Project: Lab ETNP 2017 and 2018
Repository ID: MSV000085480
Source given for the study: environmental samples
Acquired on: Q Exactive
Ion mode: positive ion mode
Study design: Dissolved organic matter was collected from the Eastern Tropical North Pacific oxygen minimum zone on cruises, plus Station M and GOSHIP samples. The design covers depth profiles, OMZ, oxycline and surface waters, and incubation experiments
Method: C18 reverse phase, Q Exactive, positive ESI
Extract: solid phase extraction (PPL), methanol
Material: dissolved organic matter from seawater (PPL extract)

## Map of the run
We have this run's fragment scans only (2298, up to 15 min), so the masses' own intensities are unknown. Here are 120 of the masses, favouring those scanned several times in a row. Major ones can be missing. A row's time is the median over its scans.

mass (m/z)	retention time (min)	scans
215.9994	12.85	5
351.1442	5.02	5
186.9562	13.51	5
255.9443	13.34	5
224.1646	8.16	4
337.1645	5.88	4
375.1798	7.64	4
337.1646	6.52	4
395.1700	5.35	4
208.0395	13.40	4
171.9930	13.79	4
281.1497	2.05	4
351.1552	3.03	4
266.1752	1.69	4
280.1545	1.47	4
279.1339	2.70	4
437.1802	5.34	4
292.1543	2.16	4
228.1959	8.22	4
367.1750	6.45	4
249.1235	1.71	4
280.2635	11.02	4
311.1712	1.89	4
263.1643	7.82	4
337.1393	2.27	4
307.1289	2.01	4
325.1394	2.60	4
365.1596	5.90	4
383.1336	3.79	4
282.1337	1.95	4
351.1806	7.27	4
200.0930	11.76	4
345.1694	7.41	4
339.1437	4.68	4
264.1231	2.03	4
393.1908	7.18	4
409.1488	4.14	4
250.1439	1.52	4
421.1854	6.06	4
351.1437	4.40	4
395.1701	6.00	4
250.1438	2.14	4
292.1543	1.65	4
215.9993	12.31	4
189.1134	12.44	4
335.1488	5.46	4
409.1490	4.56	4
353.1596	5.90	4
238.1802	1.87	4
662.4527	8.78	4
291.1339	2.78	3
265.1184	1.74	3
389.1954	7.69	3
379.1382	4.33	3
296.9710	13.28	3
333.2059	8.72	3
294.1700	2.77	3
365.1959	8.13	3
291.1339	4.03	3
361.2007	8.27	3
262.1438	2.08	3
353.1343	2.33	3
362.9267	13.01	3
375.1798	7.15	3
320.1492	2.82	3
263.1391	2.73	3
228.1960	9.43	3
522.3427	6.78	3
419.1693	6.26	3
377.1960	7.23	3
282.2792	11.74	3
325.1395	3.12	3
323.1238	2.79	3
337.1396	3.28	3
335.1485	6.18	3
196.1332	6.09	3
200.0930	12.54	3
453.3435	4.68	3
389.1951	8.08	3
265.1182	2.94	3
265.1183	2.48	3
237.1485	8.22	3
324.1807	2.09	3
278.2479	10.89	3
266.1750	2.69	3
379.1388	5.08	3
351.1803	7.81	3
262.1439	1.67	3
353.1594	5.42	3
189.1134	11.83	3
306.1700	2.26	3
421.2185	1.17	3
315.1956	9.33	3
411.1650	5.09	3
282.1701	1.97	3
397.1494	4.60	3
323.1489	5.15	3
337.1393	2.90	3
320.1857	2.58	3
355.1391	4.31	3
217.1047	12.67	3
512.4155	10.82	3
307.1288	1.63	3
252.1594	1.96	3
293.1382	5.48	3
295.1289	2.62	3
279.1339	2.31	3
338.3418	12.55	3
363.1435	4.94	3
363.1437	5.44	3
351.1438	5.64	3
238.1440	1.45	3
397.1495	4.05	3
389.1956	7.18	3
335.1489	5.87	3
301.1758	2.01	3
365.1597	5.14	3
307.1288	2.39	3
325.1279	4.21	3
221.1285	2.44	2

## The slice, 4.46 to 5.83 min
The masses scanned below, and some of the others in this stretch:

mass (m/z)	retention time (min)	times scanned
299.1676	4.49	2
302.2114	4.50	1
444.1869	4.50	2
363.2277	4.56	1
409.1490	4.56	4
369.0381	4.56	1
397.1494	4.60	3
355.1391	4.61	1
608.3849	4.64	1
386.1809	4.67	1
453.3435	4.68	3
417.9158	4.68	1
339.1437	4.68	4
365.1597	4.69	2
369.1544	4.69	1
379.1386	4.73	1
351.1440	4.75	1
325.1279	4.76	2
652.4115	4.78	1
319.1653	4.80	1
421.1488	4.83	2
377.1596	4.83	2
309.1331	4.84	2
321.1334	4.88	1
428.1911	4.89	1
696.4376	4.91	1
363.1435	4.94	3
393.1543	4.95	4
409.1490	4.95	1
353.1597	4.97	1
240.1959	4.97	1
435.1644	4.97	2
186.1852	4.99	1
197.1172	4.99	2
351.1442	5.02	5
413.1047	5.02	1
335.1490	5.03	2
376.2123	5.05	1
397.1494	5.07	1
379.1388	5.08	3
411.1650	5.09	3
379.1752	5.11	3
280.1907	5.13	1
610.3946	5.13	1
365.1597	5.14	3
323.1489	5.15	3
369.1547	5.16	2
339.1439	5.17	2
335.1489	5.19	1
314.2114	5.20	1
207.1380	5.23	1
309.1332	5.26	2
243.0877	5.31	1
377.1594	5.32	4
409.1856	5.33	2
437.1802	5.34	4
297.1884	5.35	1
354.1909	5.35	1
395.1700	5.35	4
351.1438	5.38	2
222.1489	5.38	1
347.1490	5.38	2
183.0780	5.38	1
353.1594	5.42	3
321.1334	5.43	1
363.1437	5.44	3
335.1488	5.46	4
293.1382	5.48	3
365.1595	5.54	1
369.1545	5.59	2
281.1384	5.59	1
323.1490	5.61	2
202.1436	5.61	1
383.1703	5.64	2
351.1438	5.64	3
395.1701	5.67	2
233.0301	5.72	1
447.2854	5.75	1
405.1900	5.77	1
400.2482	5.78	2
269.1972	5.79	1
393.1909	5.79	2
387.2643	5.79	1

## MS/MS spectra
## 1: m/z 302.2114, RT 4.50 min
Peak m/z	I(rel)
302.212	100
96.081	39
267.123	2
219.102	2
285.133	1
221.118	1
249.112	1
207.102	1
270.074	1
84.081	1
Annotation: Tentative composition C19H28NO2+.

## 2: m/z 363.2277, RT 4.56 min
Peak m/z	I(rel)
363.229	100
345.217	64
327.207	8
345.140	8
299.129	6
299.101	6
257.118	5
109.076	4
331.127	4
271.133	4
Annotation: Tentative composition C20H31N2O4+. This ion alone may not settle the call.

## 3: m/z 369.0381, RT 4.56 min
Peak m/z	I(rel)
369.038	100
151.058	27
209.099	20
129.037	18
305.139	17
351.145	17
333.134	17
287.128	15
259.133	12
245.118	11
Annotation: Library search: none. Ranked ion formulas (unconfirmed): C17H18ClO3S2+ 0.10.

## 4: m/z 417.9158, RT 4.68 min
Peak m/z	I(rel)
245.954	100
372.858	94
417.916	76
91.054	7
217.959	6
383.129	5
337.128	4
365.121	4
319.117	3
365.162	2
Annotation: Likely inorganic or metal-containing ion.

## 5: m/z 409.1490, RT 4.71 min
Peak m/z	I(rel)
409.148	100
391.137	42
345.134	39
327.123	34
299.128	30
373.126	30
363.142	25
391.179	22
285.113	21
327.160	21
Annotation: Composition C20H25O9+; not identified further.

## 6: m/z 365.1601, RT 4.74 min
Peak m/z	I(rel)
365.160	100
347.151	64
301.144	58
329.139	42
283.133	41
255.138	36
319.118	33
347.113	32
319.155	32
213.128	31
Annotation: Fragments: 329.139 C19H21O5+, 301.144 C18H21O4+, 283.133 C18H19O3+. Ion C19H25O7+, likely [M+H]+ of C19H24O7; structure open.

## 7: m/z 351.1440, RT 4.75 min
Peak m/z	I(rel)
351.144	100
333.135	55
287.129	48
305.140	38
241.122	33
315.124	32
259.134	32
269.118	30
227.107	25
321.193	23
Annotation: Fragment formulas: 315.124 C18H19O5+, 269.118 C17H17O3+, 259.134 C16H19O3+, 241.122 C16H17O2+, 227.107 C15H15O2+. Ion C18H23O7+, likely [M+H]+ of C18H22O7; structure open.

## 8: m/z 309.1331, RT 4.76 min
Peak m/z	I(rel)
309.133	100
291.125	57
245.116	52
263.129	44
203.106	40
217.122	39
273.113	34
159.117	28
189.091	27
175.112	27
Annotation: Fragment formulas: 245.116 C15H17O3+, 203.106 C13H15O2+. Ion C16H21O6+, likely [M+H]+ of C16H20O6; structure open.

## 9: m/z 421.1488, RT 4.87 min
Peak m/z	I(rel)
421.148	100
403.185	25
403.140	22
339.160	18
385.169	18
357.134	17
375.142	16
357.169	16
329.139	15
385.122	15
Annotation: Tentative composition C21H25O9+. A better scan would help confirm this.

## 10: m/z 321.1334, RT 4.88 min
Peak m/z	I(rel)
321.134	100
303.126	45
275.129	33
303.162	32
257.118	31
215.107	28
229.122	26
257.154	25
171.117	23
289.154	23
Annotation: Fragment formulas: 257.118 C16H17O3+, 215.107 C14H15O2+. Composition C17H21O6+; not identified further. May be an in-source fragment.

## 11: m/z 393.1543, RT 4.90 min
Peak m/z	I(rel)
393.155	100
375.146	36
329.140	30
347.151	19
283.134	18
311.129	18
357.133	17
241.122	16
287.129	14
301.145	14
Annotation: Composition C20H25O8+; not identified further.

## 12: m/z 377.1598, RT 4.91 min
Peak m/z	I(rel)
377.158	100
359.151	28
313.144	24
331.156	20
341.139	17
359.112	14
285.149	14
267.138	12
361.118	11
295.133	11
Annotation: Ion C20H25O7+, likely [M+H]+ of C20H24O7; structure open.
Candidates for C20H24O7 [M+H]+, with the chance of each: Ailanthone, C=C1C(O)C2(O)OCC34C(CC5C(C)=CC(=O)C(O)C5(C)C23)OC(=O)CC14, p=7% | CC1C(=O)OC2CC34C5CC(C(C)(C)C)C36CC(=O)OC6OC4(C(=O)O5)C21, p=5% | Shinjudilactone, CC1=CC(=O)C(O)C2(C)C1CC1OC(=O)CC3C(C)C4(O)C(=O)OCC13C42, p=5% | other, p=83%

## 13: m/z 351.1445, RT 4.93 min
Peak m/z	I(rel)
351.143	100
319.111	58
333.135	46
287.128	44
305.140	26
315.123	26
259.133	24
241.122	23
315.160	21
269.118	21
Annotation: Ion C18H23O7+, likely [M+H]+ of C18H22O7; structure open.

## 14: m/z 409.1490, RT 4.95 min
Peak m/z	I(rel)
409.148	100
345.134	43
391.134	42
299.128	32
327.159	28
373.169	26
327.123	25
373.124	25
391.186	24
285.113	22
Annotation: Assigned ions: 345.134 C19H21O6+, 299.128 C18H19O4+. Tentatively Eurycomanone, C=C1C(O)C2(O)OCC34C(CC5C(C)=CC(=O)C(O)C5(C)C23)OC(=O)C(O)C14O or a related isomer (C20H24O9, [M+H]+).
Candidates for C20H24O9 [M+H]+, with the chance of each: Eurycomanone, C=C1C(O)C2(O)OCC34C(CC5C(C)=CC(=O)C(O)C5(C)C23)OC(=O)C(O)C14O, p=16% | CC1C(=O)OC2C(O)C34C5CC(C(C)(C)C)C36CC(=O)OC6OC4(C(=O)O5)C12O, p=7% | CC1=CC(=O)C(O)C2(C)C1CC1OC(=O)C(O)C3(O)C(C)C4(O)C(=O)OCC13C42, p=4% | other, p=73%

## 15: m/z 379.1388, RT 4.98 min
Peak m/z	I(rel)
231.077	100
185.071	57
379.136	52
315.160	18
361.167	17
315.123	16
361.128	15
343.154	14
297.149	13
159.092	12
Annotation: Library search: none. No confident formula. Mass differences fit H2O to 361.128, CH2O2 + H2O to 315.123. Low-mass fragments fit 159.092 C10H11N2+.

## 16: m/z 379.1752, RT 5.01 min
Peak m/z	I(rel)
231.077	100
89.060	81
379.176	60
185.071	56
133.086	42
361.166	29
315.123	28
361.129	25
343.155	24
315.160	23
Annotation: Ion C20H27O7+, likely [M+H]+ of C20H26O7; structure open.

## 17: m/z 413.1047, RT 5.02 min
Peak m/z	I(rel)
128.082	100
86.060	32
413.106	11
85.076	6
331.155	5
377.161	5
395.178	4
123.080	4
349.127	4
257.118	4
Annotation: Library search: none. Ranked ion formulas (unconfirmed): C14H17N6O9+ 0.11; C17H22ClN4O4S+ 0.10. Low-mass fragments fit 128.082 C5H10N3O+, 86.060 C4H8NO+, 85.076 C4H9N2+.

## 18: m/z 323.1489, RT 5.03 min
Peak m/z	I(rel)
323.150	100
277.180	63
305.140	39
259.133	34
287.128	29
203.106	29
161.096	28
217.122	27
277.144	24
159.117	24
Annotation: Assigned ions: 287.128 C17H19O4+, 277.144 C16H21O4+, 259.133 C16H19O3+, 217.122 C14H17O2+, 161.096 C11H13O+, 159.117 C12H15+. Ion C17H23O6+, likely [M+H]+ of C17H22O6; structure open.

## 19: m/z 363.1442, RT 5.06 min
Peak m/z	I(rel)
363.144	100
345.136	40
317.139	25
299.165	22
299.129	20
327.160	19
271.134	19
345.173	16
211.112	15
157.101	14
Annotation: Ion C19H23O7+, likely [M+H]+ of C19H22O7; structure open.

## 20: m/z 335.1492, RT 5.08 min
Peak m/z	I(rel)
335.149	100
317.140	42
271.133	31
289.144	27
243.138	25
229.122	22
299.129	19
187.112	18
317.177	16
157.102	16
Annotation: Ion C18H23O6+, likely [M+H]+ of C18H22O6; structure open.

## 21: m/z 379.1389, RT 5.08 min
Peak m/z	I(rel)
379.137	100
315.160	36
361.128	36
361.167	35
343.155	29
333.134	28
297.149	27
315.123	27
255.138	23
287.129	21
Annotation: Composition C19H23O8+; not identified further.

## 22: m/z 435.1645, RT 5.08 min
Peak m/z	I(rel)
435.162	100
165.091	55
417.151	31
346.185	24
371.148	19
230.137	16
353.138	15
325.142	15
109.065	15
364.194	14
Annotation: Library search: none. No confident formula. Mass differences fit CH2O2 + H2O to 371.148. Low-mass fragments fit 109.065 C7H9O+.

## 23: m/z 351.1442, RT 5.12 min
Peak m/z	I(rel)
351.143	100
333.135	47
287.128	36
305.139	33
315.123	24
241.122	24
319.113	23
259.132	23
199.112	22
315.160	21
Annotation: Ion C18H23O7+, likely [M+H]+ of C18H22O7; structure open.

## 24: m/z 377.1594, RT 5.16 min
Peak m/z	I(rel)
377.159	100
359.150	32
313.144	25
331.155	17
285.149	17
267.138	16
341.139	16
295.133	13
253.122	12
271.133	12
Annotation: Ion C20H25O7+, likely [M+H]+ of C20H24O7; structure open.

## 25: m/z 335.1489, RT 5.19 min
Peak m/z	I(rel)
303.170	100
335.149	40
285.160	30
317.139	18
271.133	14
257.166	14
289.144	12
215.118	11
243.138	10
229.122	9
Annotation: Tentative composition C18H23O6+.

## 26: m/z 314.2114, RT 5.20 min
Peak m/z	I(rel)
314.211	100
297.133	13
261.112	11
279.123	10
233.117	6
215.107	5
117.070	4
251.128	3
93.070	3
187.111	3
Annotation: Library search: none. No confident formula. Low-mass fragments fit 117.070 C9H9+, 93.070 C7H9+.

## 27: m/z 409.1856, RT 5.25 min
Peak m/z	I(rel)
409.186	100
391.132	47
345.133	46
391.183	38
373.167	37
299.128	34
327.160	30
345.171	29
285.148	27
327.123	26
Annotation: Assigned product ions: 345.171 C20H25O5+, 345.133 C19H21O6+, 327.160 C20H23O4+, 299.128 C18H19O4+. Ion C21H29O8+, likely [M+H]+ of C21H28O8; structure open.

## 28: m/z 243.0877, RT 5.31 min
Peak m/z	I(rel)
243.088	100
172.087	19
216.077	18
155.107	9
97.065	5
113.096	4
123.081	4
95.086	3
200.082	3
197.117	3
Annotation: Fragments: 216.077 C11H10N3O2+, 200.082 C11H10N3O+, 172.087 C10H10N3+. Likely lumichrome, Cc1cc2nc3[nH]c(=O)[nH]c(=O)c3nc2cc1C or a close isomer (C12H10N4O2, [M+H]+).

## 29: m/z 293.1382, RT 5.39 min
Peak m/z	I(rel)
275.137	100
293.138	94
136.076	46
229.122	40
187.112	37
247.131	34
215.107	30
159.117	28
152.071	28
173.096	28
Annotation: Ion C16H21O5+, likely [M+H]+ of C16H20O5; structure open.
Candidates for C16H20O5 [M+H]+, with the chance of each: CC1C2(C)C(=O)OCC2(C)C23CC4OC4(C)C12CC(=O)O3, p=18% | CC12OC3C4(C)C(=O)CCC4(C)C4(CC1O)OC(=O)CC324, p=8% | other, p=74%

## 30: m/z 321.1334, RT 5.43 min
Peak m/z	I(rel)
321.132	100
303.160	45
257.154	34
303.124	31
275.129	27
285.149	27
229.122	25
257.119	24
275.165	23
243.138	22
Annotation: Peaks explained: 303.124 C17H19O5+, 275.129 C16H19O4+. Ion C17H21O6+, likely [M+H]+ of C17H20O6; structure open.

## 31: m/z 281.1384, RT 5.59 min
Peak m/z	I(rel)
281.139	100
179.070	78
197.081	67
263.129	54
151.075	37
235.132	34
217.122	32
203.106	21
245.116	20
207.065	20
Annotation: Ion C15H21O5+, likely [M+H]+ of C15H20O5; structure open.

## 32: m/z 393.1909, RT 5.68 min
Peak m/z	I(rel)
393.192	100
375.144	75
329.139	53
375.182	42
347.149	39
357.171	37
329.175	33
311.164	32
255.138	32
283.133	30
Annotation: Ion C21H29O7+, likely [M+H]+ of C21H28O7; structure open. Likely class: Prenol lipids.

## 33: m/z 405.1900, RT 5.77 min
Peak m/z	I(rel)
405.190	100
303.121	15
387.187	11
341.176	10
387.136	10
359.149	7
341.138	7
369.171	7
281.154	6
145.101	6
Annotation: Ion C22H29O7+, likely [M+H]+ of C22H28O7; structure open. A better scan would help confirm this.

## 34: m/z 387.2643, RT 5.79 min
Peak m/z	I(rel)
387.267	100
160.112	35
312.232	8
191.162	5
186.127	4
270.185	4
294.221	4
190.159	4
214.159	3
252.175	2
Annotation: Fragment formulas: 312.232 C21H30NO+, 186.127 C13H16N+, 160.112 C11H14N+. Ion C23H35N2O3+, likely [M+H]+ of C23H34N2O3; structure open.

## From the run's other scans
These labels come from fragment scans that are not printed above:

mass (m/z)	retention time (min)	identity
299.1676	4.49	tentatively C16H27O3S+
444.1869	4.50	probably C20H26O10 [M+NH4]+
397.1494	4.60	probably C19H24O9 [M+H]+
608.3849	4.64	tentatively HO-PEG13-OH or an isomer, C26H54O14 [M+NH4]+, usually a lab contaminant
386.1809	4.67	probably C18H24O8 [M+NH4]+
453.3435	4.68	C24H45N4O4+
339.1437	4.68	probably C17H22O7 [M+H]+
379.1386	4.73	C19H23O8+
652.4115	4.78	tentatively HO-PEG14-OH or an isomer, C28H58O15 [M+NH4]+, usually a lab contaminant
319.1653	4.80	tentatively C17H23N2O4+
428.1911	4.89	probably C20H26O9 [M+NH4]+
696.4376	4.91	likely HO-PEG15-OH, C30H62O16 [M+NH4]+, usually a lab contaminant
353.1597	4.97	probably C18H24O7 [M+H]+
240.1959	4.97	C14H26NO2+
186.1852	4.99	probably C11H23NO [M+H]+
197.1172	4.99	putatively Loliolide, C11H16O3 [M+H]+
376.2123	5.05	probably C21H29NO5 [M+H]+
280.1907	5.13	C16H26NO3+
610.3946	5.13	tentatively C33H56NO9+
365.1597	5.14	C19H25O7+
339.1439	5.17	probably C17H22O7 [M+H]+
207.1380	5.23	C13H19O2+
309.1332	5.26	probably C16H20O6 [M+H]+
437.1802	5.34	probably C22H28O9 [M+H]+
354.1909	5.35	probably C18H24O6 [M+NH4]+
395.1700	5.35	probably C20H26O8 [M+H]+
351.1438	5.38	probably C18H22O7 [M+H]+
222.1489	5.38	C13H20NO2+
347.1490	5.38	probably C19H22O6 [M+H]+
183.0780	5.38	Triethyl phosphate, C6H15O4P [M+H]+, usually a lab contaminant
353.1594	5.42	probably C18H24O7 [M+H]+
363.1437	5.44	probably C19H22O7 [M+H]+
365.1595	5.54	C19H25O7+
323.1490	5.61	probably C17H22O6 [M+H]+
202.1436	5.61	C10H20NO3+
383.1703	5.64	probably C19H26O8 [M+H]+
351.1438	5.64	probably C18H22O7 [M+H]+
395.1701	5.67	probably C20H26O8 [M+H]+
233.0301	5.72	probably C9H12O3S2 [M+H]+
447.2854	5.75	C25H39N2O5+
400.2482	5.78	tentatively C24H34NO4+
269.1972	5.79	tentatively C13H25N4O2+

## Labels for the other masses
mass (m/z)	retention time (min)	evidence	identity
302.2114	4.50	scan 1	tentatively C19H28NO2+
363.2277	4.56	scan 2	tentatively C20H31N2O4+
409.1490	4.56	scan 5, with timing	probably [M+H-H2O]+ of the molecule that gives 444.1869 (C20H26O10)
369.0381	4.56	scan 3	no label
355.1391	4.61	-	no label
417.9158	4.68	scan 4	probably an inorganic or metal-containing ion
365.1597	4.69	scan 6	probably C19H24O7 [M+H]+
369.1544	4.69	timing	probably [M+H]+ of the molecule that gives 386.1809 (C18H24O8)
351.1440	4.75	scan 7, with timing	probably [M+H-H2O]+ of the molecule that gives 386.1809 (C18H24O8)
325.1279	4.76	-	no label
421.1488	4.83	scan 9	tentatively C21H25O9+
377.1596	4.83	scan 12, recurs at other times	probably C20H24O7 [M+H]+ (perhaps background, or a peak's tail)
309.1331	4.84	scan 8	probably C16H20O6 [M+H]+
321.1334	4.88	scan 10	C17H21O6+
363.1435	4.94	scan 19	probably C19H22O7 [M+H]+
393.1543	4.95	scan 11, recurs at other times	C20H25O8+ (perhaps background, or a peak's tail)
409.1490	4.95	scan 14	tentatively Eurycomanone or an isomer, C20H24O9 [M+H]+
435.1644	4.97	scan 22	no label
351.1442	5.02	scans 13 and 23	probably C18H22O7 [M+H]+
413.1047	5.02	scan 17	no label
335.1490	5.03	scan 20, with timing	probably [M+H-H2O]+ of the molecule that gives 353.1597 (C18H24O7)
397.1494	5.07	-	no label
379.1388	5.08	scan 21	C19H23O8+
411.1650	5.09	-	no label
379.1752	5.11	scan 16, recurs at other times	probably C20H26O7 [M+H]+ (perhaps background, or a peak's tail)
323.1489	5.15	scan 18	probably C17H22O6 [M+H]+
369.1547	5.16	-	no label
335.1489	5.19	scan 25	tentatively C18H23O6+
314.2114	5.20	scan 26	no label
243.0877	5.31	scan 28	likely lumichrome or an isomer, C12H10N4O2 [M+H]+
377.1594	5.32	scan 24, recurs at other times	probably C20H24O7 [M+H]+ (perhaps background, or a peak's tail)
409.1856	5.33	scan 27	probably C21H28O8 [M+H]+
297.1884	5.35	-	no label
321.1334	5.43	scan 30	probably C17H20O6 [M+H]+
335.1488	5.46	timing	probably [M+H-H2O]+ of the molecule that gives 353.1594 (C18H24O7)
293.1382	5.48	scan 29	probably C16H20O5 [M+H]+
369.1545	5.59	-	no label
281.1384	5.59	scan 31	probably C15H20O5 [M+H]+
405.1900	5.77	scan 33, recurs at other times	probably C22H28O7 [M+H]+ (perhaps background, or a peak's tail)
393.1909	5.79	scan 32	probably C21H28O7 [M+H]+
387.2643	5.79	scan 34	probably C23H34N2O3 [M+H]+

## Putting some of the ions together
- At 4.50 min, 2 masses probably come from one molecule, C20H26O10: 444.1869 [M+NH4]+ and 409.1490 [M+H-H2O]+.
- At 4.67 min, 3 masses probably come from one molecule, C18H24O8: 386.1809 [M+NH4]+, 369.1544 [M+H]+ and 351.1440 [M+H-H2O]+.
- At 4.97 min, 2 masses probably come from one molecule, C18H24O7: 353.1597 [M+H]+ and 335.1490 [M+H-H2O]+.
- At 5.42 min, 2 masses probably come from one molecule, C18H24O7: 353.1594 [M+H]+ and 335.1488 [M+H-H2O]+.